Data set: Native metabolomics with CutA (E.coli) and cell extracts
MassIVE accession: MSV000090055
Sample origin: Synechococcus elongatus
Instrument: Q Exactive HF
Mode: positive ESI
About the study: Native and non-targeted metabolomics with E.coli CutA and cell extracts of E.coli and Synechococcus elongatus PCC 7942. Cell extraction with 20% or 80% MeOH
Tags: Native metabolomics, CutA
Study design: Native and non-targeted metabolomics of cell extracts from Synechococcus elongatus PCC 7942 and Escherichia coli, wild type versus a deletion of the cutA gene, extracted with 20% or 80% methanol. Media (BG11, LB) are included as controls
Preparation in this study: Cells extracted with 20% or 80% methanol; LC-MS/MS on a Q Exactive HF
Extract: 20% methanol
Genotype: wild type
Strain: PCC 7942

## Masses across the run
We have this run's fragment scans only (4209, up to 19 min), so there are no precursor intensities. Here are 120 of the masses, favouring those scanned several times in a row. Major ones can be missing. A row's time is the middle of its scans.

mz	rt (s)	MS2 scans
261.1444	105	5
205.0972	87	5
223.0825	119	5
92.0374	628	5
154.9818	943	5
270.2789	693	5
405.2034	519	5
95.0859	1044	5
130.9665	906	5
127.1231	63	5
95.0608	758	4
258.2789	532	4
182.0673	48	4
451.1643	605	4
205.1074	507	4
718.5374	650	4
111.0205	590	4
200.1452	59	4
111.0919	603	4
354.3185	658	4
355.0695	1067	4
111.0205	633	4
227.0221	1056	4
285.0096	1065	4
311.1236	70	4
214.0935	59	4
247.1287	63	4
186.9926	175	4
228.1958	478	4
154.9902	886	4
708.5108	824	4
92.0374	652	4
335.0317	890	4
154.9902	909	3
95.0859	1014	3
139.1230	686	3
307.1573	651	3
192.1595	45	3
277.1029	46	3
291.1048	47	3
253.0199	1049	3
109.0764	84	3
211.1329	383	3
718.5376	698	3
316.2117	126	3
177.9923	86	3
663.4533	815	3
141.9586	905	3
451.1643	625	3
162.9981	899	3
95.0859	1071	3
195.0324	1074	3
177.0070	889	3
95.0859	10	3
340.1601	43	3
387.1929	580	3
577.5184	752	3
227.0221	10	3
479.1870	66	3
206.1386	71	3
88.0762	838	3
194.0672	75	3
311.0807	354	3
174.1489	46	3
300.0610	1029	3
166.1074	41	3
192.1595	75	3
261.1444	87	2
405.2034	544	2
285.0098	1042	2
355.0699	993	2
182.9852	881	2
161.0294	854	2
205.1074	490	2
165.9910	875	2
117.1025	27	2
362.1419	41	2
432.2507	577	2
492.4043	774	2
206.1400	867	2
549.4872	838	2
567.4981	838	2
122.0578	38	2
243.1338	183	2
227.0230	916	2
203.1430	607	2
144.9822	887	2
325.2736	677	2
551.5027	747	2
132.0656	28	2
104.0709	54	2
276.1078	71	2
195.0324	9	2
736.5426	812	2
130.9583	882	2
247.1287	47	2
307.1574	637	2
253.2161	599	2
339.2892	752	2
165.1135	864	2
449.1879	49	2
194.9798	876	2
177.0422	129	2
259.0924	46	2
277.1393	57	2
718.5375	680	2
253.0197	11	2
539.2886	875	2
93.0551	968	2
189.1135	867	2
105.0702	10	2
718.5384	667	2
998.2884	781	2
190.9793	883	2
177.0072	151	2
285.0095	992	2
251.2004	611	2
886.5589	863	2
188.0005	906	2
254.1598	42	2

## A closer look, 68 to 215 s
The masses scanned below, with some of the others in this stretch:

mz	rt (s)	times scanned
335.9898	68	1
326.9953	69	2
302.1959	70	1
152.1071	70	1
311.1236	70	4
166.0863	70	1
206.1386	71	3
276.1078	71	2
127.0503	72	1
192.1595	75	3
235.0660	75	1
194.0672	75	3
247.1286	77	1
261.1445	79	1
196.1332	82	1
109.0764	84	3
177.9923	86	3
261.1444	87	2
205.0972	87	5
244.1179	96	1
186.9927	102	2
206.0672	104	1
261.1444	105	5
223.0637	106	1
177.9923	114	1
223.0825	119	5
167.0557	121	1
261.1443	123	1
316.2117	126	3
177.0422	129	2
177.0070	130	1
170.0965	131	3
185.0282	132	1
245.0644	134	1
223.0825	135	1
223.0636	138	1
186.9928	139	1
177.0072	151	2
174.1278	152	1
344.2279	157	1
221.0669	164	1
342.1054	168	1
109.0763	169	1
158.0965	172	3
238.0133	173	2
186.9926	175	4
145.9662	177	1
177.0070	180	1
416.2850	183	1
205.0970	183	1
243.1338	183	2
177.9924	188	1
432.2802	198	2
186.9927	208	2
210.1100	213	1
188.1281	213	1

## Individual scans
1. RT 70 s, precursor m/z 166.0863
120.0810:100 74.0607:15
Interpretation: Phenylalanine, C9H11NO2, [M+H]+, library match (level 2). SMILES NC(Cc1ccccc1)C(=O)O. Class: Carboxylic acids and derivatives.
Peak formulas, by exact mass: m/z 120.0810 C8H10N+ (loss of CH2O2)

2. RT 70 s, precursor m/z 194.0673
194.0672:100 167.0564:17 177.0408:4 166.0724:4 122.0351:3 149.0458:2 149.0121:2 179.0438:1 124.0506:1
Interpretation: Ion C7H8N5O2+, likely [M+H]+ of C7H7N5O2; structure open. Class: Pteridines and derivatives.
Peak formulas, by exact mass: m/z 194.0672 C7H8N5O2+ precursor; m/z 177.0408 C7H5N4O2+ (loss of NH3); m/z 167.0564 C6H7N4O2+ (loss of HCN); m/z 166.0724 C6H8N5O+ (loss of CO); m/z 149.0458 C6H5N4O+ (loss of CH3NO); m/z 124.0506 C5H6N3O+ (loss of C2H2N2O); m/z 122.0351 C5H4N3O+ (loss of C2H4N2O)
Structure candidates for C7H7N5O2 [M+H]+, most likely first: 43% 6-(hydroxymethyl)-2-imino-1H-pteridin-4-ol, N=c1nc(O)c2nc(CO)cnc2[nH]1; 8% 2-amino-3-methyl-5H-pteridine-4,6-dione, Cn1c(N)nc2ncc(=O)[nH]c2c1=O; 5% 2-amino-7-methyl-3,5-dihydropteridine-4,6-dione, Cc1nc2[nH]c(=N)nc(O)c2[nH]c1=O; 3% 2-amino-3-methyl-8H-pteridine-4,7-dione, Cn1c(N)nc2[nH]c(=O)cnc2c1=O; 41% other

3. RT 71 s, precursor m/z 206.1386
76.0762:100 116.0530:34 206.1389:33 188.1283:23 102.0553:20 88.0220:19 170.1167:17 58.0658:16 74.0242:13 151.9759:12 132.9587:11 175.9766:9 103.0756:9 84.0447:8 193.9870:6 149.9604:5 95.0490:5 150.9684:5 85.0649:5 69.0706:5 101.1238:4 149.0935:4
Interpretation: Likely Dexpanthenol, CC(C)(CO)C(O)C(=O)NCCCO (C9H19NO4, [M+H]+). Class: Fatty Acyls.
Peak formulas, by exact mass: m/z 206.1389 C9H20NO4+ precursor; m/z 188.1283 C9H18NO3+ (loss of H2O); m/z 103.0756 C5H11O2+ (piece *C(O)C(C)(C)CO); m/z 102.0553 C4H8NO2+ (piece *C(=O)NCCCO); m/z 95.0490 C6H7O+; m/z 85.0649 C5H9O+ (loss of C4H11NO3); m/z 84.0447 C4H6NO+; m/z 76.0762 C3H10NO+ (loss of C6H10O3); m/z 74.0242 C2H4NO2+ (loss of C7H16O2); m/z 69.0706 C5H9+ (loss of C4H11NO4); m/z 58.0658 C3H8N+ (loss of C6H12O4)
Structure candidates for C9H19NO4 [M+H]+, most likely first: 85% Dexpanthenol, CC(C)(CO)C(O)C(=O)NCCCO; 15% other

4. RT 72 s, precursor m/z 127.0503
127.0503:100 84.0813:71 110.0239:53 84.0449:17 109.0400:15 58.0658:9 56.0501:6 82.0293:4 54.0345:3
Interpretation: Likely Thymine, Cc1cnc(O)nc1O (C5H6N2O2, [M+H]+). Class: Diazines.
Peak formulas, by exact mass: m/z 127.0503 C5H7N2O2+ precursor; m/z 110.0239 C5H4NO2+ (loss of NH3); m/z 109.0400 C5H5N2O+ (loss of H2O); m/z 84.0449 C4H6NO+ (loss of HNCO); m/z 82.0293 C4H4NO+ (loss of CH3NO); m/z 56.0501 C3H6N+ (loss of C2HNO2); m/z 54.0345 C3H4N+ (loss of C2H3NO2)
Structure candidates for C5H6N2O2 [M+H]+, most likely first: 77% Thymine, Cc1cnc(O)nc1O; 12% 5-methyl-1,2-dihydropyridazine-3,4-dione, Cc1c[nH][nH]c(=O)c1=O; 11% other

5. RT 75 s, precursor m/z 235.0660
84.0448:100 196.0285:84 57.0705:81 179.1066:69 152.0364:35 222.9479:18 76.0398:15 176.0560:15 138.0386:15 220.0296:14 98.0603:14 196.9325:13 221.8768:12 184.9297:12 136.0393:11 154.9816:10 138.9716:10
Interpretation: Small ions: 76.0398 C2H6NO2+.

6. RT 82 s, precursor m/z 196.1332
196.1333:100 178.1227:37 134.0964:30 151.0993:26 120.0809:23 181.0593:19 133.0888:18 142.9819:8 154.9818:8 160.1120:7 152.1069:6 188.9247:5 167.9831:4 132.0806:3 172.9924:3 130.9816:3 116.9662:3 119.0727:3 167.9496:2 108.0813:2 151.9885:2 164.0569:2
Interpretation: Ion formula C11H18NO2+; adduct and structure open. Class: Benzene and substituted derivatives.
Peak formulas, by exact mass: m/z 196.1333 C11H18NO2+ precursor; m/z 178.1227 C11H16NO+ (loss of H2O); m/z 160.1120 C11H14N+ (loss of 2 H2O); m/z 152.1069 C9H14NO+ (loss of C2H4O); m/z 151.0993 C9H13NO+•; m/z 134.0964 C9H12N+ (loss of C2H6O2); m/z 132.0806 C9H10N+; m/z 120.0809 C8H10N+ (loss of C3H8O2); m/z 108.0813 C7H10N+ (loss of C4H8O2)

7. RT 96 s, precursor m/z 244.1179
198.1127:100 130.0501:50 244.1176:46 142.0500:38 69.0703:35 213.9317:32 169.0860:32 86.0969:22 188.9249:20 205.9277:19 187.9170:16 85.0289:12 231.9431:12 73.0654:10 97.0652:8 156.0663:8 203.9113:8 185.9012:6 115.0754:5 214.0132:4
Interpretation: Ion C11H18NO5+, likely [M+H]+ of C11H17NO5; structure open. Class: Carboxylic acids and derivatives.
Peak formulas, by exact mass: m/z 244.1176 C11H18NO5+ precursor; m/z 198.1127 C10H16NO3+ (loss of CH2O2); m/z 169.0860 C9H13O3+ (loss of C2H5NO2); m/z 156.0663 C7H10NO3+ (loss of C4H8O2); m/z 142.0500 C6H8NO3+ (loss of C5H10O2); m/z 130.0501 C5H8NO3+ (loss of C6H10O2); m/z 115.0754 C6H11O2+ (loss of C5H7NO3); m/z 97.0652 C6H9O+ (loss of C5H9NO4); m/z 86.0969 C5H12N+ (loss of C6H6O5); m/z 85.0289 C4H5O2+ (loss of C7H13NO3); m/z 73.0654 C4H9O+ (loss of C7H9NO4); m/z 69.0703 C5H9+ (loss of C6H9NO5)
Structure candidates for C11H17NO5 [M+H]+, most likely first: 22% CC(C)CC(C(=O)O)N1CC(C(=O)O)CC1=O; 5% CCC(C)C(C(=O)O)N1CC(C(=O)O)CC1=O; 73% other

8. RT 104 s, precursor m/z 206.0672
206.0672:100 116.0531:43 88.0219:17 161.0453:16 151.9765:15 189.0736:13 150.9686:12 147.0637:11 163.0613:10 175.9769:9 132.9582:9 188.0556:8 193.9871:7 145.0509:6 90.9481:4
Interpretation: Ion formula C8H8N5O2+; adduct and structure open. A better scan would help confirm this.

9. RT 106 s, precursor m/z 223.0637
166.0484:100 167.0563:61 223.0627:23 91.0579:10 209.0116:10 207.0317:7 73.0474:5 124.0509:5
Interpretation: Small ions: 124.0509 C5H6N3O+.

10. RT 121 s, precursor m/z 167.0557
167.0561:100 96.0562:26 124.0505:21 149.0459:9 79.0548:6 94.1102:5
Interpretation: Ion formula C6H7N4O2+; adduct and structure open. May be an in-source fragment.
Peak formulas, by exact mass: m/z 167.0561 C6H7N4O2+ precursor; m/z 149.0459 C6H5N4O+ (loss of H2O); m/z 124.0505 C5H6N3O+ (loss of HNCO); m/z 96.0562 C4H6N3+ (loss of C2HNO2)

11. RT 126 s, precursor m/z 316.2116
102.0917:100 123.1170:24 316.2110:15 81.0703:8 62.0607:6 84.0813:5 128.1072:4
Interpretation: Ion C16H30NO5+, likely [M+H]+ of C16H29NO5; structure open. Class: Fatty Acyls.
Peak formulas, by exact mass: m/z 316.2110 C16H30NO5+ precursor; m/z 128.1072 C7H14NO+ (loss of C9H16O4); m/z 123.1170 C9H15+ (loss of C7H15NO5); m/z 102.0917 C5H12NO+; m/z 84.0813 C5H10N+; m/z 81.0703 C6H9+; m/z 62.0607 C2H8NO+
Structure candidates for C16H29NO5 [M+H]+, most likely first: 11% COC(=O)CCC(=O)OCCN1C(C)(C)CC(O)CC1(C)C; 3% CC1(C)CC(OC(=O)CCCC(=O)O)CC(C)(C)N1CCO (in silico); 3% COC(=O)CCC(=O)OC1CC(C)(C)N(CCO)C(C)(C)C1 (in silico); 83% other

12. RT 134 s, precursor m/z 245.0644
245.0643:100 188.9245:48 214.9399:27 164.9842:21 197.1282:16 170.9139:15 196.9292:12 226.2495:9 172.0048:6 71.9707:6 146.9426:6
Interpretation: Ion formula C9H10N4NaO3+; adduct and structure open. Another ion of the same compound would help confirm this. Much of the strong signal is not assigned to this ion.

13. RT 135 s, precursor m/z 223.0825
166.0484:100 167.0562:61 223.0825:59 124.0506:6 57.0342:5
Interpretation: Ion C9H11N4O3+, likely [M+H]+ of C9H10N4O3; structure open. Class: Pteridines and derivatives.
Peak formulas, by exact mass: m/z 223.0825 C9H11N4O3+ precursor; m/z 167.0562 C6H7N4O2+ (loss of C3H4O); m/z 166.0484 C6H6N4O2+•; m/z 124.0506 C5H6N3O+ (loss of C4H5NO2); m/z 57.0342 C3H5O+ (loss of C6H6N4O2)
Structure candidates for C9H10N4O3 [M+H]+, most likely first: 14% CCC(=O)C1=NC2C(O)=NC(O)=NC2=NC1 (in silico); 86% other

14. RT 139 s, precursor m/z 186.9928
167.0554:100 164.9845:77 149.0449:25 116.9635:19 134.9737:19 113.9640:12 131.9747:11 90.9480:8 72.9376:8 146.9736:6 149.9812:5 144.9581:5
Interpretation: Reads as inorganic or metal-containing ion.

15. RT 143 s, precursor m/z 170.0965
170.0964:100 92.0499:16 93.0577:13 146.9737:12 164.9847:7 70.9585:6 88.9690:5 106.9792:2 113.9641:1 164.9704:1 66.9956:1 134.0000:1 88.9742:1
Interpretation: Ion formula C12H12N+; adduct and structure open.

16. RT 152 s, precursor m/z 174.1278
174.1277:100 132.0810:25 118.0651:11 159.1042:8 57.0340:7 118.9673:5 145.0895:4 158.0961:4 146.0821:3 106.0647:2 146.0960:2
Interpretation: Likely 2,2,4-Trimethyl-1,2-dihydroquinoline, CC1=CC(C)(C)Nc2ccccc21 (C12H15N, [M+H]+).
Peak formulas, by exact mass: m/z 174.1277 C12H16N+ precursor; m/z 159.1042 C11H13N+•; m/z 158.0961 C11H12N+ (loss of CH4); m/z 146.0960 C10H12N+ (loss of C2H4); m/z 145.0895 C10H11N+•; m/z 132.0810 C9H10N+ (loss of C3H6); m/z 118.0651 C8H8N+ (loss of C4H8); m/z 106.0647 C7H8N+ (loss of C5H8)
Structure candidates for C12H15N [M+H]+, most likely first: 75% 2,2,4-Trimethyl-1,2-dihydroquinoline, CC1=CC(C)(C)Nc2ccccc21; 25% other

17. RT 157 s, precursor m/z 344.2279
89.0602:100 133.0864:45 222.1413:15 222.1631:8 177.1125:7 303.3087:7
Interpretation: [M+NH4]+ of C14H30O8: heptaethylene glycol, OCCOCCOCCOCCOCCOCCOCCO. Class: Organooxygen compounds.
Peak formulas, by exact mass: m/z 177.1125 C8H17O4+ (piece *CCOCCOCCOCCO); m/z 133.0864 C6H13O3+ (piece *CCOCCOCCO); m/z 89.0602 C4H9O2+ (piece *CCOCCO)
Structure candidates for C14H30O8 [M+NH4]+, most likely first: 92% heptaethylene glycol, OCCOCCOCCOCCOCCOCCOCCO; 8% other

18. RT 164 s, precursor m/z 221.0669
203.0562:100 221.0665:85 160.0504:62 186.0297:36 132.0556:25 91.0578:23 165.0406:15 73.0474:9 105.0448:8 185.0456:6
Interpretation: Level 2: 6-propionylpteridine-2,4(1H,3H)-dione | C9H8N4O3 | [M+H]+ | CCC(=O)c1cnc2[nH]c(=O)[nH]c(=O)c2n1. Belongs to Pteridines and derivatives.
Peak formulas, by exact mass: m/z 221.0665 C9H9N4O3+ precursor; m/z 203.0562 C9H7N4O2+ (loss of H2O); m/z 185.0456 C9H5N4O+ (loss of 2 H2O); m/z 165.0406 C6H5N4O2+ (piece *c1cnc2[nH]c(=O)[nH]c(=O)c2n1); m/z 160.0504 C8H6N3O+ (loss of CH3NO2); m/z 132.0556 C7H6N3+ (loss of C2H3NO3); m/z 105.0448 C6H5N2+ (loss of C3H4N2O3)

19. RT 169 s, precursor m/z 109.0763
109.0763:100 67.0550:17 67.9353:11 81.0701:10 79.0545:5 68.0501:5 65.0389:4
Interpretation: Ion C6H9N2+, likely [M+H]+ of C6H8N2; structure open.

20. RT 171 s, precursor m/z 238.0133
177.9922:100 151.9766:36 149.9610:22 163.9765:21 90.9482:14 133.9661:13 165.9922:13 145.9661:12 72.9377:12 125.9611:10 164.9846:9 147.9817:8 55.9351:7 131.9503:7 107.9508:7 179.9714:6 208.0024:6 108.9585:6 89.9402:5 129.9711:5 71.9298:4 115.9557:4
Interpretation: Reads as inorganic or metal-containing ion.

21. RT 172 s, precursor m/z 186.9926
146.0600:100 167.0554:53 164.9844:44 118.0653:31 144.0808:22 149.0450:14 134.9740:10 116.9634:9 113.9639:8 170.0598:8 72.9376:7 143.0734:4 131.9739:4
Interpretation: Reads as inorganic or metal-containing ion. A better scan would help confirm this.

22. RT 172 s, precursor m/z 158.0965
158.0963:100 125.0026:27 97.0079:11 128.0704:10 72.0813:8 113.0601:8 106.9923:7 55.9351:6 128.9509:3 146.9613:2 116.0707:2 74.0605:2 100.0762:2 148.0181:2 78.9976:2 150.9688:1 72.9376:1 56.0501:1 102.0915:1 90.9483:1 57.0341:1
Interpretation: Unassigned.

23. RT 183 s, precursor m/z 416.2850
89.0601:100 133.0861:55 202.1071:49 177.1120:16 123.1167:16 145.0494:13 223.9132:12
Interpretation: Small ions: 133.0861 C6H13O3+, 123.1167 C9H15+, 89.0601 C4H9O2+. Possible markers: 133.0861 (polyethylene glycol unit), 89.0601 (polyethylene glycol unit).

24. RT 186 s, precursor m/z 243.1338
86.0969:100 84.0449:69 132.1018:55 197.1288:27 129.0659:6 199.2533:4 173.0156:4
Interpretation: Ion formula C11H19N2O4+; adduct and structure open. Class: Carboxylic acids and derivatives.
Peak formulas, by exact mass: m/z 197.1288 C10H17N2O2+ (loss of CH2O2); m/z 132.1018 C6H14NO2+ (loss of C5H5NO2); m/z 129.0659 C5H9N2O2+ (loss of C6H10O2); m/z 86.0969 C5H12N+ (loss of C6H7NO4); m/z 84.0449 C4H6NO+ (loss of C7H13NO3)

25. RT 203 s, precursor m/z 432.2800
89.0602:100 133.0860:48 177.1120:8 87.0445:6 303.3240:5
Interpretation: Likely Nonaethylene glycol, OCCOCCOCCOCCOCCOCCOCCOCCOCCO (C18H38O10, [M+NH4]+). Class: Organooxygen compounds.
Peak formulas, by exact mass: m/z 177.1120 C8H17O4+ (piece *CCOCCOCCOCCO); m/z 133.0860 C6H13O3+ (piece *CCOCCOCCO); m/z 89.0602 C4H9O2+ (piece *CCOCCO); m/z 87.0445 C4H7O2+
Structure candidates for C18H38O10 [M+NH4]+, most likely first: 86% Nonaethylene glycol, OCCOCCOCCOCCOCCOCCOCCOCCOCCO; 14% other

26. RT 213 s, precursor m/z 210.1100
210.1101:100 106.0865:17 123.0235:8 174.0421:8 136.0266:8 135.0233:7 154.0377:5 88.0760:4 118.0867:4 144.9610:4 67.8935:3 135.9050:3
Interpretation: Ion formula C9H17NNaO3+; adduct and structure open. Another ion of the same compound would help confirm this.

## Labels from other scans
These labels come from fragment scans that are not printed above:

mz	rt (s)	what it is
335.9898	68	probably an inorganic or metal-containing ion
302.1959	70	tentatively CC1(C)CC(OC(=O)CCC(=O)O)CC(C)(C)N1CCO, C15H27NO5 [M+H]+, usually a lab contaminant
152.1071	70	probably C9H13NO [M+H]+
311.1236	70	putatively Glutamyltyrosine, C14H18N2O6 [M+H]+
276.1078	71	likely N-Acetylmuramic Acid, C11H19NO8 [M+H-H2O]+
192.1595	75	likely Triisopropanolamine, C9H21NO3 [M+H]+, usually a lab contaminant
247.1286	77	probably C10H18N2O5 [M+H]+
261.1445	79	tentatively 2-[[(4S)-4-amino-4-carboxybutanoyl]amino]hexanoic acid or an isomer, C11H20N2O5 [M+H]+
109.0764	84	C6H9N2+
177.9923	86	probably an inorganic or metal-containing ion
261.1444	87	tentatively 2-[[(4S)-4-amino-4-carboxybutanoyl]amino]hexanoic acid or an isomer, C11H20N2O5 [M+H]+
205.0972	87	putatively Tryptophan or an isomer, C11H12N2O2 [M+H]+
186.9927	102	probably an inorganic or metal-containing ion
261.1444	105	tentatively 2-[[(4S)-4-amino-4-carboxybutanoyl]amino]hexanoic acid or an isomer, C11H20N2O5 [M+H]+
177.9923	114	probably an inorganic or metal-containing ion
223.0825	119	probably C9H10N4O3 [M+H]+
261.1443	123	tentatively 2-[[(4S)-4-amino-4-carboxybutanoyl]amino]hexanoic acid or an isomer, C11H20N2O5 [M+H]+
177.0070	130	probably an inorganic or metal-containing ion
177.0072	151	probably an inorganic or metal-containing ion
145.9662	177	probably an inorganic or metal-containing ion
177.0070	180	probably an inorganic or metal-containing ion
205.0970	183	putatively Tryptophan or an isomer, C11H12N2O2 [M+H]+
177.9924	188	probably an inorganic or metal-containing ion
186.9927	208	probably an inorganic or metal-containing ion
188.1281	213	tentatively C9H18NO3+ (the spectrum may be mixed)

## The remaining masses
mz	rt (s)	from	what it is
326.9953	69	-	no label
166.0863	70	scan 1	putatively Phenylalanine, C9H11NO2 [M+H]+
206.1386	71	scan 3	likely Dexpanthenol, C9H19NO4 [M+H]+
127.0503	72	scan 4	likely Thymine, C5H6N2O2 [M+H]+
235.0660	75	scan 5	no label
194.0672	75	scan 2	probably C7H7N5O2 [M+H]+
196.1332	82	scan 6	C11H18NO2+
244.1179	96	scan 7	probably C11H17NO5 [M+H]+
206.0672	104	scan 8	probably C8H8N5O2+
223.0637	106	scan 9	no label
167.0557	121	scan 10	probably C6H7N4O2+
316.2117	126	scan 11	probably C16H29NO5 [M+H]+
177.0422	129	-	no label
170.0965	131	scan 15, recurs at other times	probably C12H12N+ (perhaps background, or a peak's tail)
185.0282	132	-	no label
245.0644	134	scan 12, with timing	probably [M+Na]+ of the molecule that gives 223.0825 (C9H10N4O3)
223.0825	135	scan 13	probably C9H10N4O3 [M+H]+
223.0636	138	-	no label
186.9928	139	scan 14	probably an inorganic or metal-containing ion
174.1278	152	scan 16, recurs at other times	likely 2,2,4-Trimethyl-1,2-dihydroquinoline, C12H15N [M+H]+, usually a lab contaminant (perhaps background, or a peak's tail)
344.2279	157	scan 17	heptaethylene glycol, C14H30O8 [M+NH4]+, usually a lab contaminant
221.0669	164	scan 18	putatively 6-propionylpteridine-2,4(1H,3H)-dione, C9H8N4O3 [M+H]+
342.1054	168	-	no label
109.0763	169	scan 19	probably C6H8N2 [M+H]+
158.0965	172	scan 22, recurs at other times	no label (perhaps background, or a peak's tail)
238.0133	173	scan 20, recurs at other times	probably an inorganic or metal-containing ion (perhaps background, or a peak's tail)
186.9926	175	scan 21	probably an inorganic or metal-containing ion
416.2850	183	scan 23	no label
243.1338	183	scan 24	C11H19N2O4+
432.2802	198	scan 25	likely Nonaethylene glycol, C18H38O10 [M+NH4]+, usually a lab contaminant
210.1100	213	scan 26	probably C9H17NNaO3+

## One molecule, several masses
- At 135 s, 2 masses probably come from one molecule, C9H10N4O3: 223.0825 [M+H]+ and 245.0644 [M+Na]+.